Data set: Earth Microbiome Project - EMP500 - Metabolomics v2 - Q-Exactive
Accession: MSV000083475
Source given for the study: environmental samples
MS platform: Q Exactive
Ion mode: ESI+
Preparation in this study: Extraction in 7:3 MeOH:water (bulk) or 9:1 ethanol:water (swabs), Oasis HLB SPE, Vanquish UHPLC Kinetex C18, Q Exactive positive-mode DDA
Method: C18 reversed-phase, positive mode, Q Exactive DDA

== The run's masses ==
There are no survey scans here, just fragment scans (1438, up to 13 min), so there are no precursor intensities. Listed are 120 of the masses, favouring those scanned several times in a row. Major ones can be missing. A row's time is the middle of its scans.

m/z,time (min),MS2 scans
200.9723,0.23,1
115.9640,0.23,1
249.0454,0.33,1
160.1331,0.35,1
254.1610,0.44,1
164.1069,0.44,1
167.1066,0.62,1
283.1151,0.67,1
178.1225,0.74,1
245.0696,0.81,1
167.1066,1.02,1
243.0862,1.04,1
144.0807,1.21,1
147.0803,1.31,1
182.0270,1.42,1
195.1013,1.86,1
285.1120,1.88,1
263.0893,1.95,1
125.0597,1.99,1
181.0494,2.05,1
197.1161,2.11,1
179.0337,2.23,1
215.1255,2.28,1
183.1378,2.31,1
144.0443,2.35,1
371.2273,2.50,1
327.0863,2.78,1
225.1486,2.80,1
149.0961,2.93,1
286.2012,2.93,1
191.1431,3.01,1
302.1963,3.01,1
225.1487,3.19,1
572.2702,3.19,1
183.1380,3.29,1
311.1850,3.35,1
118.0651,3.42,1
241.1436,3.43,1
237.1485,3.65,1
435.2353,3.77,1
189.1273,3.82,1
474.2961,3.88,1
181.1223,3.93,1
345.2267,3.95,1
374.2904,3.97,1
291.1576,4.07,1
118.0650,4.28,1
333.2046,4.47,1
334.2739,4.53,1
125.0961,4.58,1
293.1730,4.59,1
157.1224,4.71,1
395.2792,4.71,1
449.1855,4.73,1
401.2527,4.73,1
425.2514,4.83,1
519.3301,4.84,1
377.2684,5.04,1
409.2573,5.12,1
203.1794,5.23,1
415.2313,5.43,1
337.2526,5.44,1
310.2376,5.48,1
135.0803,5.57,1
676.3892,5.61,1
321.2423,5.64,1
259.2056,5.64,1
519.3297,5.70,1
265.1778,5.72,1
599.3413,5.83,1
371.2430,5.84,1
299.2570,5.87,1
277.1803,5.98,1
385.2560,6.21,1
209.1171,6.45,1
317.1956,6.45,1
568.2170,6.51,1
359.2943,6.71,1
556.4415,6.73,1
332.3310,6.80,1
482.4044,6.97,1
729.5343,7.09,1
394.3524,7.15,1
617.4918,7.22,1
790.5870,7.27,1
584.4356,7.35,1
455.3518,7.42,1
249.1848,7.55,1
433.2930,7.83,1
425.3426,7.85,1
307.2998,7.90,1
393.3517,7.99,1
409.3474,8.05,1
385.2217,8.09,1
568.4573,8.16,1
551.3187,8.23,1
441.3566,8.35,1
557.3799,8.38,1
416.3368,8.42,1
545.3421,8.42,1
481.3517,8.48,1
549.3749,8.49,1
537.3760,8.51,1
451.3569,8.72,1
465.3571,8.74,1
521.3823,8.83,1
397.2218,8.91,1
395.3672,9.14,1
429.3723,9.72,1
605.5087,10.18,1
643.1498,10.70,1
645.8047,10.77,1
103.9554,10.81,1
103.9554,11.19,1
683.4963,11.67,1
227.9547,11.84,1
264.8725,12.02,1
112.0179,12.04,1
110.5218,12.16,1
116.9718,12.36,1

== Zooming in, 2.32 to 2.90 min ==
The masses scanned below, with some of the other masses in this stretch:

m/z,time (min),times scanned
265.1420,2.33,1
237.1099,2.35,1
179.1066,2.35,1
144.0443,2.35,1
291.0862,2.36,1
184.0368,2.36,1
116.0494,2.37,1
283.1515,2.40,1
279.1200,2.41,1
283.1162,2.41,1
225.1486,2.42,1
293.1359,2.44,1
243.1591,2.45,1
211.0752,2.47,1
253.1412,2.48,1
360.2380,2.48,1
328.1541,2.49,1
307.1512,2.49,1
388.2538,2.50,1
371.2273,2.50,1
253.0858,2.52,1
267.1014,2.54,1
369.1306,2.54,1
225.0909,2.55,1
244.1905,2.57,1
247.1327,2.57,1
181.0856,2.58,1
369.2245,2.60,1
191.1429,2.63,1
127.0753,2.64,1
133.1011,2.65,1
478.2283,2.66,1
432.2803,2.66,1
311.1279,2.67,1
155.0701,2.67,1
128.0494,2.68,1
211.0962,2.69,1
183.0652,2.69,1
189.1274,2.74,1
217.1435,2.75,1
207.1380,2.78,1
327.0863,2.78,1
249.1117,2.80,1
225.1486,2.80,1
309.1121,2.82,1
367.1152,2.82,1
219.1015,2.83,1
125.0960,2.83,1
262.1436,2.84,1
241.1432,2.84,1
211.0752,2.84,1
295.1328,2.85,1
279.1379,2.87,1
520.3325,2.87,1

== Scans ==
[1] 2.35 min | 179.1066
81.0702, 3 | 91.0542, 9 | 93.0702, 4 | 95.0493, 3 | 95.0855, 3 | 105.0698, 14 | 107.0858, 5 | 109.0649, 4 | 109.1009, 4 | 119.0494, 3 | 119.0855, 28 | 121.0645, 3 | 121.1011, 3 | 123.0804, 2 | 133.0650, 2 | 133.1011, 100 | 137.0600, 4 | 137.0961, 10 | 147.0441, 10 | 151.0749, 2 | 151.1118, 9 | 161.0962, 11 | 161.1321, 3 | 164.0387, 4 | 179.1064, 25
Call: C11H15O2+; most likely C11H14O2 as [M+H]+. No structure assigned. Estimated probability 0.76.
Annotated peaks:
91.0542 = C7H7+ loss of C4H8O2
93.0702 = C7H9+ loss of C4H6O2
105.0698 = C8H9+ loss of C3H6O2
107.0858 = C8H11+ loss of C3H4O2
109.0649 = C7H9O+ loss of C4H6O
109.1009 = C8H13+ loss of C3H2O2
119.0855 = C9H11+ loss of C2H4O2
133.1011 = C10H13+ loss of CH2O2
137.0600 = C8H9O2+ loss of C3H6
137.0961 = C9H13O+ loss of C2H2O
151.1118 = C10H15O+ loss of CO
161.0962 = C11H13O+ loss of H2O
179.1064 = precursor
Possible structures (probability):
Loliolide, CC1(C)CC(O)CC2(C)OC(=O)C=C12 as [M+H-H2O]+, p=0.19
4a,7-dimethyl-6,8a-dihydro-5H-chromen-2-one, CC1=CC2OC(=O)C=CC2(C)CC1 as [M+H]+, p=0.04
not listed, p=0.77

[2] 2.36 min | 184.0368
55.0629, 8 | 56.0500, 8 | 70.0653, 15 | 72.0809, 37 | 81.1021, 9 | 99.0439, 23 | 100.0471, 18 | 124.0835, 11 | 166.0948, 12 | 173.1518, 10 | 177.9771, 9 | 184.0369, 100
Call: Ion formula C9H7NNaO2+; adduct and structure open. Another ion of the same compound would help confirm this.

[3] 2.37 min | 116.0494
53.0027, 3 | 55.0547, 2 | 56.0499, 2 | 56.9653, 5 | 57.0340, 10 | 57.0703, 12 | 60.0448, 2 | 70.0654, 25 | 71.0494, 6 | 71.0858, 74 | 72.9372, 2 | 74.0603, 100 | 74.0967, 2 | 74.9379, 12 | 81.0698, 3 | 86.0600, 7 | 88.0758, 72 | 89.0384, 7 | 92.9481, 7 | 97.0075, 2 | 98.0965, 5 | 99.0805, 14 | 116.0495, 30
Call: Ion formula probably C8H6N+. May be an in-source fragment.

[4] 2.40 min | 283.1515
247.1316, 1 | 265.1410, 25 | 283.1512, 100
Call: Ion formula probably C13H24NaO5+. This scan alone may not settle the call. Estimated probability 0.85.
Annotated peaks:
265.1410 = C13H22NaO4+ loss of H2O
283.1512 = precursor

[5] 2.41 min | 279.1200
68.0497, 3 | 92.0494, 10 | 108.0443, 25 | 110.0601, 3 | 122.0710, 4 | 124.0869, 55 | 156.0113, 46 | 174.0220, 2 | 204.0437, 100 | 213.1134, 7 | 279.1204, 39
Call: Ion formula C13H20NaO5+; adduct and structure open. Another ion of the same compound would help confirm this. Much of the strong signal is not assigned to this ion.

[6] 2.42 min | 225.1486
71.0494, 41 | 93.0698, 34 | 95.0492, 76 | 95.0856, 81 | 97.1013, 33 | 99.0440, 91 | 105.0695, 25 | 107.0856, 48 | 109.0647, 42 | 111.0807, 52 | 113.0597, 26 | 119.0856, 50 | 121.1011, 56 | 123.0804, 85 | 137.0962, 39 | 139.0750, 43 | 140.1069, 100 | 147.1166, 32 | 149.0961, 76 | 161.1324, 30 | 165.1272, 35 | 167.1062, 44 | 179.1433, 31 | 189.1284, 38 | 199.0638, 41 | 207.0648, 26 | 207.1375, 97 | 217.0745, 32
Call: C13H21O3+; most likely C13H20O3 as [M+H]+. No structure assigned. Estimated probability 0.93.
Annotated peaks:
71.0494 = C4H7O+
93.0698 = C7H9+
95.0492 = C6H7O+
95.0856 = C7H11+
97.1013 = C7H13+
99.0440 = C5H7O2+
105.0695 = C8H9+
107.0856 = C8H11+
109.0647 = C7H9O+
111.0807 = C7H11O+
113.0597 = C6H9O2+
119.0856 = C9H11+
123.0804 = C8H11O+
137.0962 = C9H13O+ loss of C4H8O2
139.0750 = C8H11O2+ loss of C5H10O
147.1166 = C11H15+ loss of C2H6O3
149.0961 = C10H13O+ loss of C3H8O2
161.1324 = C12H17+ loss of CH2O2 + H2O
165.1272 = C11H17O+ loss of C2H4O2
167.1062 = C10H15O2+ loss of C3H6O
179.1433 = C12H19O+ loss of CH2O2
207.1375 = C13H19O2+ loss of H2O

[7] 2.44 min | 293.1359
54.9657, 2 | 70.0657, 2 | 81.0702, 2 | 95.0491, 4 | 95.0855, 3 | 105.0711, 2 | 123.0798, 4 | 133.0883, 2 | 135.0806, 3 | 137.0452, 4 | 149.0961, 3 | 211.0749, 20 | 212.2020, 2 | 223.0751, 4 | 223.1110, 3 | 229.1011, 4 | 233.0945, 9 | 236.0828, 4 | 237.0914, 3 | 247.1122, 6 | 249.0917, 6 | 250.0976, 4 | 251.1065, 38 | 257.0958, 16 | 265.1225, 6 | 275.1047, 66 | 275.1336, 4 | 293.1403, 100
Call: Fragments with one fitting formula: 95.0855 C7H11+, 95.0491 C6H7O+. No confident formula. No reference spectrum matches.

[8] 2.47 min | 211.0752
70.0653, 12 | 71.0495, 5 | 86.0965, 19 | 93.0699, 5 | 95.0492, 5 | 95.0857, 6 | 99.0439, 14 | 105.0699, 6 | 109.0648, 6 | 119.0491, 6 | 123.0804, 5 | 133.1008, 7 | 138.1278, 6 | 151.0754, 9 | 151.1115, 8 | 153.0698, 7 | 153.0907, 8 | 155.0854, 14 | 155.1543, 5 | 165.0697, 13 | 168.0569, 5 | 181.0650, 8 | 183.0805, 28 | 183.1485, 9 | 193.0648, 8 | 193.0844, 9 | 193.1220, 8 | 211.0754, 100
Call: Mass differences fit H2O to 193.0648, CO to 183.0805, CH2O to 181.0650, CH2O2 to 165.0697. Fragments with one fitting formula: 155.0854 C12H11+, 133.1008 C10H13+, 105.0699 C8H9+, 86.0965 C5H12N+, 71.0495 C4H7O+, 70.0653 C4H8N+. No confident formula. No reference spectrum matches.

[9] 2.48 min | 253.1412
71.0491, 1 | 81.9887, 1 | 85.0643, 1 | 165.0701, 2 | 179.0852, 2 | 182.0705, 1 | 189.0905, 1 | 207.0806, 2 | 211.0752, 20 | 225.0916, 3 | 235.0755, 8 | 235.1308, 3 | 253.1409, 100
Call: Mass differences fit H2O to 235.1308. Fragments with one fitting formula: 85.0643 C5H9O+. No confident formula. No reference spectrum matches.

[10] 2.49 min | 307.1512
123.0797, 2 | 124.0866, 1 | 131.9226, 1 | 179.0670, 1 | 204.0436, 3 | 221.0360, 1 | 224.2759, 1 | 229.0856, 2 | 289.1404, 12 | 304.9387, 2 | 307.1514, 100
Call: Ion formula probably C15H24NaO5+. Estimated probability 0.71.
Annotated peaks:
123.0797 = C8H11O+
179.0670 = C8H12NaO3+
289.1404 = C15H22NaO4+ loss of H2O
307.1514 = precursor

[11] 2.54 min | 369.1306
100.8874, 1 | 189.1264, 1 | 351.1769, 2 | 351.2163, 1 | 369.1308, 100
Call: Ion formula probably C19H22NaO6+. Another ion of the same compound would help confirm this.

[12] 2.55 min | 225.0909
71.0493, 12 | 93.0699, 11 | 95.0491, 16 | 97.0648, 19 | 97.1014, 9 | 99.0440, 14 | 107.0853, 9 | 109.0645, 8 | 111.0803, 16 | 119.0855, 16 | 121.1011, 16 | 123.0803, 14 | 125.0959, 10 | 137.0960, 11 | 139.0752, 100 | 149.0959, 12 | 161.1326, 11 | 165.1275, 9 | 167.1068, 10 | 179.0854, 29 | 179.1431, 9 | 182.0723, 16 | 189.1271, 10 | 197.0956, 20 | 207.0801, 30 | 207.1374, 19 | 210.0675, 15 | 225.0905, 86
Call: Ion formula C15H13O2+; adduct and structure open.

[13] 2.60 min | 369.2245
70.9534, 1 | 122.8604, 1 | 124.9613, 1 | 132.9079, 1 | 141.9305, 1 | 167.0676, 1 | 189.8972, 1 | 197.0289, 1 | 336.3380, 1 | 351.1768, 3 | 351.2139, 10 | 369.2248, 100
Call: Ion formula probably C18H34NaO6+. This scan alone may not settle the call. Estimated probability 0.85.
Annotated peaks:
167.0676 = C7H12NaO3+
351.2139 = C18H32NaO5+ loss of H2O
369.2248 = precursor

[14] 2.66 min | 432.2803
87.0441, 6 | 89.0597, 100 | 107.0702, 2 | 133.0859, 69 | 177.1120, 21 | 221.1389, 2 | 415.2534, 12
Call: Likely Nonaethylene glycol, OCCOCCOCCOCCOCCOCCOCCOCCOCCO (C18H38O10, [M+NH4]+). Estimated probability 0.88. Likely class: Organooxygen compounds.
Annotated peaks:
87.0441 = C4H7O2+
89.0597 = C4H9O2+ from *CCOCCO
133.0859 = C6H13O3+ from *CCOCCOCCO
177.1120 = C8H17O4+ from *CCOCCOCCOCCO
415.2534 = C18H39O10+ loss of NH3
Possible structures for C18H38O10 [M+NH4]+ (probability):
Nonaethylene glycol, OCCOCCOCCOCCOCCOCCOCCOCCOCCO, p=0.88
not listed, p=0.12

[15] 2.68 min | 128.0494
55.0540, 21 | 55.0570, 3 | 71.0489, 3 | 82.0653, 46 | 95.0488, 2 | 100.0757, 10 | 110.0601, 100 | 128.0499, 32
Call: Ion formula probably C9H6N+. Another ion of the same compound would help confirm this.

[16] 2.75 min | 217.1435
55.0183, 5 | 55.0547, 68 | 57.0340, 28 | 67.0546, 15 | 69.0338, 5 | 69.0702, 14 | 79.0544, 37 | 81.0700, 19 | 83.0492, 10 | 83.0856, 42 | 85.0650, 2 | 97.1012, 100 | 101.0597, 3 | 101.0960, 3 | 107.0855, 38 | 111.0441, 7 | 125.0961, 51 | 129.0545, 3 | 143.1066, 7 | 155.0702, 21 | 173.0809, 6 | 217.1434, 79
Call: A weak lead: MG 8:0;O, C11H22O5, [M+H-H2O]+. Estimated probability 0.94.
Annotated peaks:
55.0183 = C3H3O+
55.0547 = C4H7+
57.0340 = C3H5O+
67.0546 = C5H7+
69.0338 = C4H5O+
69.0702 = C5H9+
79.0544 = C6H7+
81.0700 = C6H9+
83.0492 = C5H7O+
83.0856 = C6H11+
97.1012 = C7H13+
107.0855 = C8H11+
111.0441 = C6H7O2+
125.0961 = C8H13O+ loss of C3H8O3
143.1066 = C8H15O2+ loss of C3H6O2
155.0702 = C8H11O3+
173.0809 = C8H13O4+ loss of C3H8
217.1434 = precursor

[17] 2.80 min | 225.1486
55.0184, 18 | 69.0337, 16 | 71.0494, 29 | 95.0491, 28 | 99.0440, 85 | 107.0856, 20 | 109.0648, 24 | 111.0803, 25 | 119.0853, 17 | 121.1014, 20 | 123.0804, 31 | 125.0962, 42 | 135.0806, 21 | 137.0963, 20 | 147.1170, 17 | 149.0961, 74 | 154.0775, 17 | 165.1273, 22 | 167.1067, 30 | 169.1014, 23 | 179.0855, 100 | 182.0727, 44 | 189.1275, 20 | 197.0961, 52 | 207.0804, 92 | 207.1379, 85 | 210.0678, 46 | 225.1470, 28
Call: C13H21O3+; most likely C13H20O3 as [M+H]+. No structure assigned. Estimated probability 0.80.
Annotated peaks:
55.0184 = C3H3O+
69.0337 = C4H5O+
71.0494 = C4H7O+
95.0491 = C6H7O+
99.0440 = C5H7O2+
107.0856 = C8H11+
109.0648 = C7H9O+
111.0803 = C7H11O+
119.0853 = C9H11+
123.0804 = C8H11O+
125.0962 = C8H13O+
135.0806 = C9H11O+ loss of C4H10O2
137.0963 = C9H13O+ loss of C4H8O2
147.1170 = C11H15+ loss of C2H6O3
149.0961 = C10H13O+ loss of C3H8O2
165.1273 = C11H17O+ loss of C2H4O2
167.1067 = C10H15O2+ loss of C3H6O
189.1275 = C13H17O+ loss of 2 H2O
207.1379 = C13H19O2+ loss of H2O
225.1470 = precursor

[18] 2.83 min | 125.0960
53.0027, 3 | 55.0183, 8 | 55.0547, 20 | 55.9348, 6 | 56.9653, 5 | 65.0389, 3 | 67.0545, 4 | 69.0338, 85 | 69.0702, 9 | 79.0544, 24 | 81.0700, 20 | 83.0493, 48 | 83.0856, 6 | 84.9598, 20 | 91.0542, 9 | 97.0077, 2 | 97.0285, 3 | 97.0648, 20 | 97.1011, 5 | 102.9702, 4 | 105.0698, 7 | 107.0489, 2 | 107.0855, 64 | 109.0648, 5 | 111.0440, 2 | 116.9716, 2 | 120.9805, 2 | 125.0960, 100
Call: Ion formula C8H13O+; adduct and structure open. Estimated probability 1.00.
Annotated peaks:
55.0183 = C3H3O+ loss of C5H10
55.0547 = C4H7+ loss of C4H6O
67.0545 = C5H7+ loss of C3H6O
69.0338 = C4H5O+ loss of C4H8
69.0702 = C5H9+ loss of C3H4O
79.0544 = C6H7+ loss of C2H6O
81.0700 = C6H9+ loss of C2H4O
83.0493 = C5H7O+ loss of C3H6
83.0856 = C6H11+ loss of C2H2O
91.0542 = C7H7+
97.0648 = C6H9O+ loss of C2H4
97.1011 = C7H13+ loss of CO
107.0855 = C8H11+ loss of H2O
109.0648 = C7H9O+ loss of CH4
125.0960 = precursor

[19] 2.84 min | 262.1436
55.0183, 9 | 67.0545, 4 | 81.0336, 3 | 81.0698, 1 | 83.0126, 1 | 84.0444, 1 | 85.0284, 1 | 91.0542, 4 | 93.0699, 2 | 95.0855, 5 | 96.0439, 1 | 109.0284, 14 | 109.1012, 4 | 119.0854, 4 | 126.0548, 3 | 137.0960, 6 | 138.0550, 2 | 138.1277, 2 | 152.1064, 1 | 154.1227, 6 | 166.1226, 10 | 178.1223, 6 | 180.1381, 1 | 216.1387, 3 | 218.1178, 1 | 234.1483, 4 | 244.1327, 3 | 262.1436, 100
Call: C15H20NO3+; most likely C15H19NO3 as [M+H]+. No structure assigned. Estimated probability 0.83.
Annotated peaks:
55.0183 = C3H3O+
67.0545 = C5H7+
81.0336 = C5H5O+
81.0698 = C6H9+
83.0126 = C4H3O2+
84.0444 = C4H6NO+
85.0284 = C4H5O2+
91.0542 = C7H7+
93.0699 = C7H9+
95.0855 = C7H11+
96.0439 = C5H6NO+
109.0284 = C6H5O2+
109.1012 = C8H13+
119.0854 = C9H11+
126.0548 = C6H8NO2+
137.0960 = C9H13O+
138.0550 = C7H8NO2+
138.1277 = C9H16N+
152.1064 = C9H14NO+
154.1227 = C9H16NO+
166.1226 = C10H16NO+ loss of C5H4O2
178.1223 = C11H16NO+ loss of C4H4O2
180.1381 = C11H18NO+ loss of C4H2O2
216.1387 = C14H18NO+ loss of CH2O2
218.1178 = C13H16NO2+ loss of C2H4O
234.1483 = C14H20NO2+ loss of CO
244.1327 = C15H18NO2+ loss of H2O
262.1436 = precursor

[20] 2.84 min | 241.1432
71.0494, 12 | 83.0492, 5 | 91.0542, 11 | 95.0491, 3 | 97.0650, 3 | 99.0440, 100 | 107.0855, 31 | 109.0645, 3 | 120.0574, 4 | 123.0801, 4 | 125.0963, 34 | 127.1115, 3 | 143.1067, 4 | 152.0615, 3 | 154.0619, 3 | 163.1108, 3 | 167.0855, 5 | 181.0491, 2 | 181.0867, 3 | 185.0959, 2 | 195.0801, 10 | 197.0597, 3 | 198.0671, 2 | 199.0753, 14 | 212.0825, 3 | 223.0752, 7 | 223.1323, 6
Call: Ion formula C13H21O4+; adduct and structure open. Estimated probability 0.99.
Annotated peaks:
71.0494 = C4H7O+
83.0492 = C5H7O+
91.0542 = C7H7+
99.0440 = C5H7O2+
107.0855 = C8H11+
125.0963 = C8H13O+
143.1067 = C8H15O2+ loss of C5H6O2
223.1323 = C13H19O3+ loss of H2O
Possible structures for C13H20O4 [M+H]+ (probability):
6,6-dimethylundecane-2,5,7,10-tetrone, CC(=O)CCC(=O)C(C)(C)C(=O)CCC(C)=O (in silico), p=0.07
tridecane-2,5,8,12-tetrone, CC(=O)CCCC(=O)CCC(=O)CCC(C)=O, p=0.04
tridecane-2,5,9,12-tetrone, CC(=O)CCC(=O)CCCC(=O)CCC(C)=O, p=0.04
not listed, p=0.85

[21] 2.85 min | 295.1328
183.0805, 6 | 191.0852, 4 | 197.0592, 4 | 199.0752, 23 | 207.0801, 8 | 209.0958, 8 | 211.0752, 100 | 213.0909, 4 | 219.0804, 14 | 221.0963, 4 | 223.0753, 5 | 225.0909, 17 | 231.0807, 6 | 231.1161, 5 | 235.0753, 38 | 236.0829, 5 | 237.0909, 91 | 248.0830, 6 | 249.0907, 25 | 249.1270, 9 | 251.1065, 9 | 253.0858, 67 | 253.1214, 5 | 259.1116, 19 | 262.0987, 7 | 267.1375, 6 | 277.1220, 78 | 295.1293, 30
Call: Ion formula C19H19O3+; adduct and structure open. Estimated probability 1.00.
Annotated peaks:
183.0805 = C13H11O+
191.0852 = C15H11+
199.0752 = C13H11O2+ loss of C6H8O
207.0801 = C15H11O+ loss of C4H8O2
209.0958 = C15H13O+ loss of C4H6O2
211.0752 = C14H11O2+ loss of C5H8O
219.0804 = C16H11O+ loss of C3H8O2
221.0963 = C16H13O+ loss of C3H6O2
223.0753 = C15H11O2+ loss of C4H8O
225.0909 = C15H13O2+ loss of C4H6O
231.0807 = C17H11O+
231.1161 = C18H15+ loss of CH2O2 + H2O
235.0753 = C16H11O2+ loss of C3H8O
237.0909 = C16H13O2+ loss of C3H6O
249.0907 = C17H13O2+ loss of C2H6O
249.1270 = C18H17O+ loss of CH2O2
251.1065 = C17H15O2+ loss of C2H4O
253.0858 = C16H13O3+ loss of C3H6
253.1214 = C17H17O2+ loss of C2H2O
259.1116 = C19H15O+ loss of 2 H2O
267.1375 = C18H19O2+ loss of CO
277.1220 = C19H17O2+ loss of H2O
295.1293 = precursor

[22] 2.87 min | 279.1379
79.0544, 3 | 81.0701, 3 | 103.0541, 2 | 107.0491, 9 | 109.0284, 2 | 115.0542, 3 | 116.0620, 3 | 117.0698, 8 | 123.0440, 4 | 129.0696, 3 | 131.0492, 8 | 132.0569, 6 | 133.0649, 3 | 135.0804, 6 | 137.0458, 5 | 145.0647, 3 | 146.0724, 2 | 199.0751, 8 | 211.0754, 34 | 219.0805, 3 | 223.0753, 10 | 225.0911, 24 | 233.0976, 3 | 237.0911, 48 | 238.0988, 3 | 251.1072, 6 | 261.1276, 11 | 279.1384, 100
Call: Ion formula C19H19O2+; adduct and structure open. Estimated probability 0.99.
Annotated peaks:
79.0544 = C6H7+
81.0701 = C6H9+
103.0541 = C8H7+
107.0491 = C7H7O+
109.0284 = C6H5O2+
115.0542 = C9H7+
117.0698 = C9H9+
123.0440 = C7H7O2+
129.0696 = C10H9+
131.0492 = C9H7O+
132.0569 = C9H8O+•
133.0649 = C9H9O+
135.0804 = C9H11O+
145.0647 = C10H9O+
199.0751 = C13H11O2+ loss of C6H8
211.0754 = C14H11O2+ loss of C5H8
219.0805 = C16H11O+ loss of C3H8O
223.0753 = C15H11O2+ loss of C4H8
225.0911 = C15H13O2+ loss of C4H6
237.0911 = C16H13O2+ loss of C3H6
251.1072 = C17H15O2+ loss of C2H4
261.1276 = C19H17O+ loss of H2O
279.1384 = precursor

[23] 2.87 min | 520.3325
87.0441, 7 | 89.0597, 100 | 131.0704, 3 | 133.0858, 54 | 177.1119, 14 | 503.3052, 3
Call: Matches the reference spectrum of undecaethylene glycol. Formula C22H46O12, ion [M+NH4]+, structure C(COCCOCCOCCOCCOCCOCCOCCO)OCCOCCOCCO. (Organic oxygen compounds > Organooxygen compounds).
Annotated peaks:
87.0441 = C4H7O2+
89.0597 = C4H9O2+ from *CCOCCO
131.0704 = C6H11O3+
133.0858 = C6H13O3+ from *CCOCCOCCO
177.1119 = C8H17O4+ from *CCOCCOCCOCCO
503.3052 = C22H47O12+ loss of NH3

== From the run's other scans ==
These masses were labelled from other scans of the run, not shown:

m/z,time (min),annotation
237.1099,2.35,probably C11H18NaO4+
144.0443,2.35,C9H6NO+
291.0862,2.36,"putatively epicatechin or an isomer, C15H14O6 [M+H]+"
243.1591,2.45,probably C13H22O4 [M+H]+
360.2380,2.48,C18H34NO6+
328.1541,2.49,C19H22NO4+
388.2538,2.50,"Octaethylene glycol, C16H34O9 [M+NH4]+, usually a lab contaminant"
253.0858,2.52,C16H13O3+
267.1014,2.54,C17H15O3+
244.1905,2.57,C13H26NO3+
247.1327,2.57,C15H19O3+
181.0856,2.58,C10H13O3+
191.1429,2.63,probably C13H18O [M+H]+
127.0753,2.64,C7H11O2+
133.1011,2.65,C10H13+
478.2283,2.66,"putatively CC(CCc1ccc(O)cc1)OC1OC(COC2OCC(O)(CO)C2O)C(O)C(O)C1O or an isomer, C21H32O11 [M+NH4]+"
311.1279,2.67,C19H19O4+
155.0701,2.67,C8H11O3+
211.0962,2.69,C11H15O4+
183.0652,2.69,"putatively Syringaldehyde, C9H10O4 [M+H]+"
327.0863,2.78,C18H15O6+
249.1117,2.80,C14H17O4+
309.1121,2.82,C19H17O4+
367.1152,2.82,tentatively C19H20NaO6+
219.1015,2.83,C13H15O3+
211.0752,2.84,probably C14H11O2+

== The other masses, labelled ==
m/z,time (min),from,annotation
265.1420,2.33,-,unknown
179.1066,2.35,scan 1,probably C11H14O2 [M+H]+
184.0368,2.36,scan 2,probably C9H7NNaO2+
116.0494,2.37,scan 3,tentatively C8H6N+
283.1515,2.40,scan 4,tentatively C13H24NaO5+
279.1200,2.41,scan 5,probably C13H20NaO5+ (the spectrum may be mixed)
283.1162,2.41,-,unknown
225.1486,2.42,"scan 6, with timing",probably [M+H-H2O]+ of the molecule that gives 243.1591 (C13H22O4)
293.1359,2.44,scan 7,unknown
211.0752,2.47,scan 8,unknown
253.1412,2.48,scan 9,unknown
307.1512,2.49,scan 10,tentatively C15H24NaO5+
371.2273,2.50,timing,"probably [M+H]+ of the molecule that gives 388.2538 (Octaethylene glycol), usually a lab contaminant"
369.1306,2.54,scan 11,tentatively C19H22NaO6+
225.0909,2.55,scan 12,probably C15H13O2+
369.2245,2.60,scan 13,tentatively C18H34NaO6+
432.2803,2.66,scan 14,"likely Nonaethylene glycol, C18H38O10 [M+NH4]+, usually a lab contaminant"
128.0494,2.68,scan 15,tentatively C9H6N+
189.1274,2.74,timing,probably [M+H-2H2O]+ of the molecule that gives 225.1486 (C13H20O3)
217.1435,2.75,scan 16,"tentatively MG 8:0;O, C11H22O5 [M+H-H2O]+"
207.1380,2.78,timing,probably [M+H-H2O]+ of the molecule that gives 225.1486 (C13H20O3)
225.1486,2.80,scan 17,probably C13H20O3 [M+H]+
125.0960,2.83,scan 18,C8H13O+
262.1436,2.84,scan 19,probably C15H19NO3 [M+H]+
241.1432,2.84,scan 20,C13H21O4+
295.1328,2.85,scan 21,C19H19O3+
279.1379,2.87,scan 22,C19H19O2+
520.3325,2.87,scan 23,"putatively undecaethylene glycol, C22H46O12 [M+NH4]+, usually a lab contaminant"

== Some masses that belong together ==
- At 2.45 min, 2 masses probably come from one molecule, C13H22O4: 243.1591 [M+H]+ and 225.1486 [M+H-H2O]+.
- At 2.50 min, 2 masses probably come from one molecule, Octaethylene glycol (C16H34O9), usually a lab contaminant: 388.2538 [M+NH4]+ and 371.2273 [M+H]+.
- At 2.80 min, 3 masses probably come from one molecule, C13H20O3: 225.1486 [M+H]+, 207.1380 [M+H-H2O]+ and 189.1274 [M+H-2H2O]+.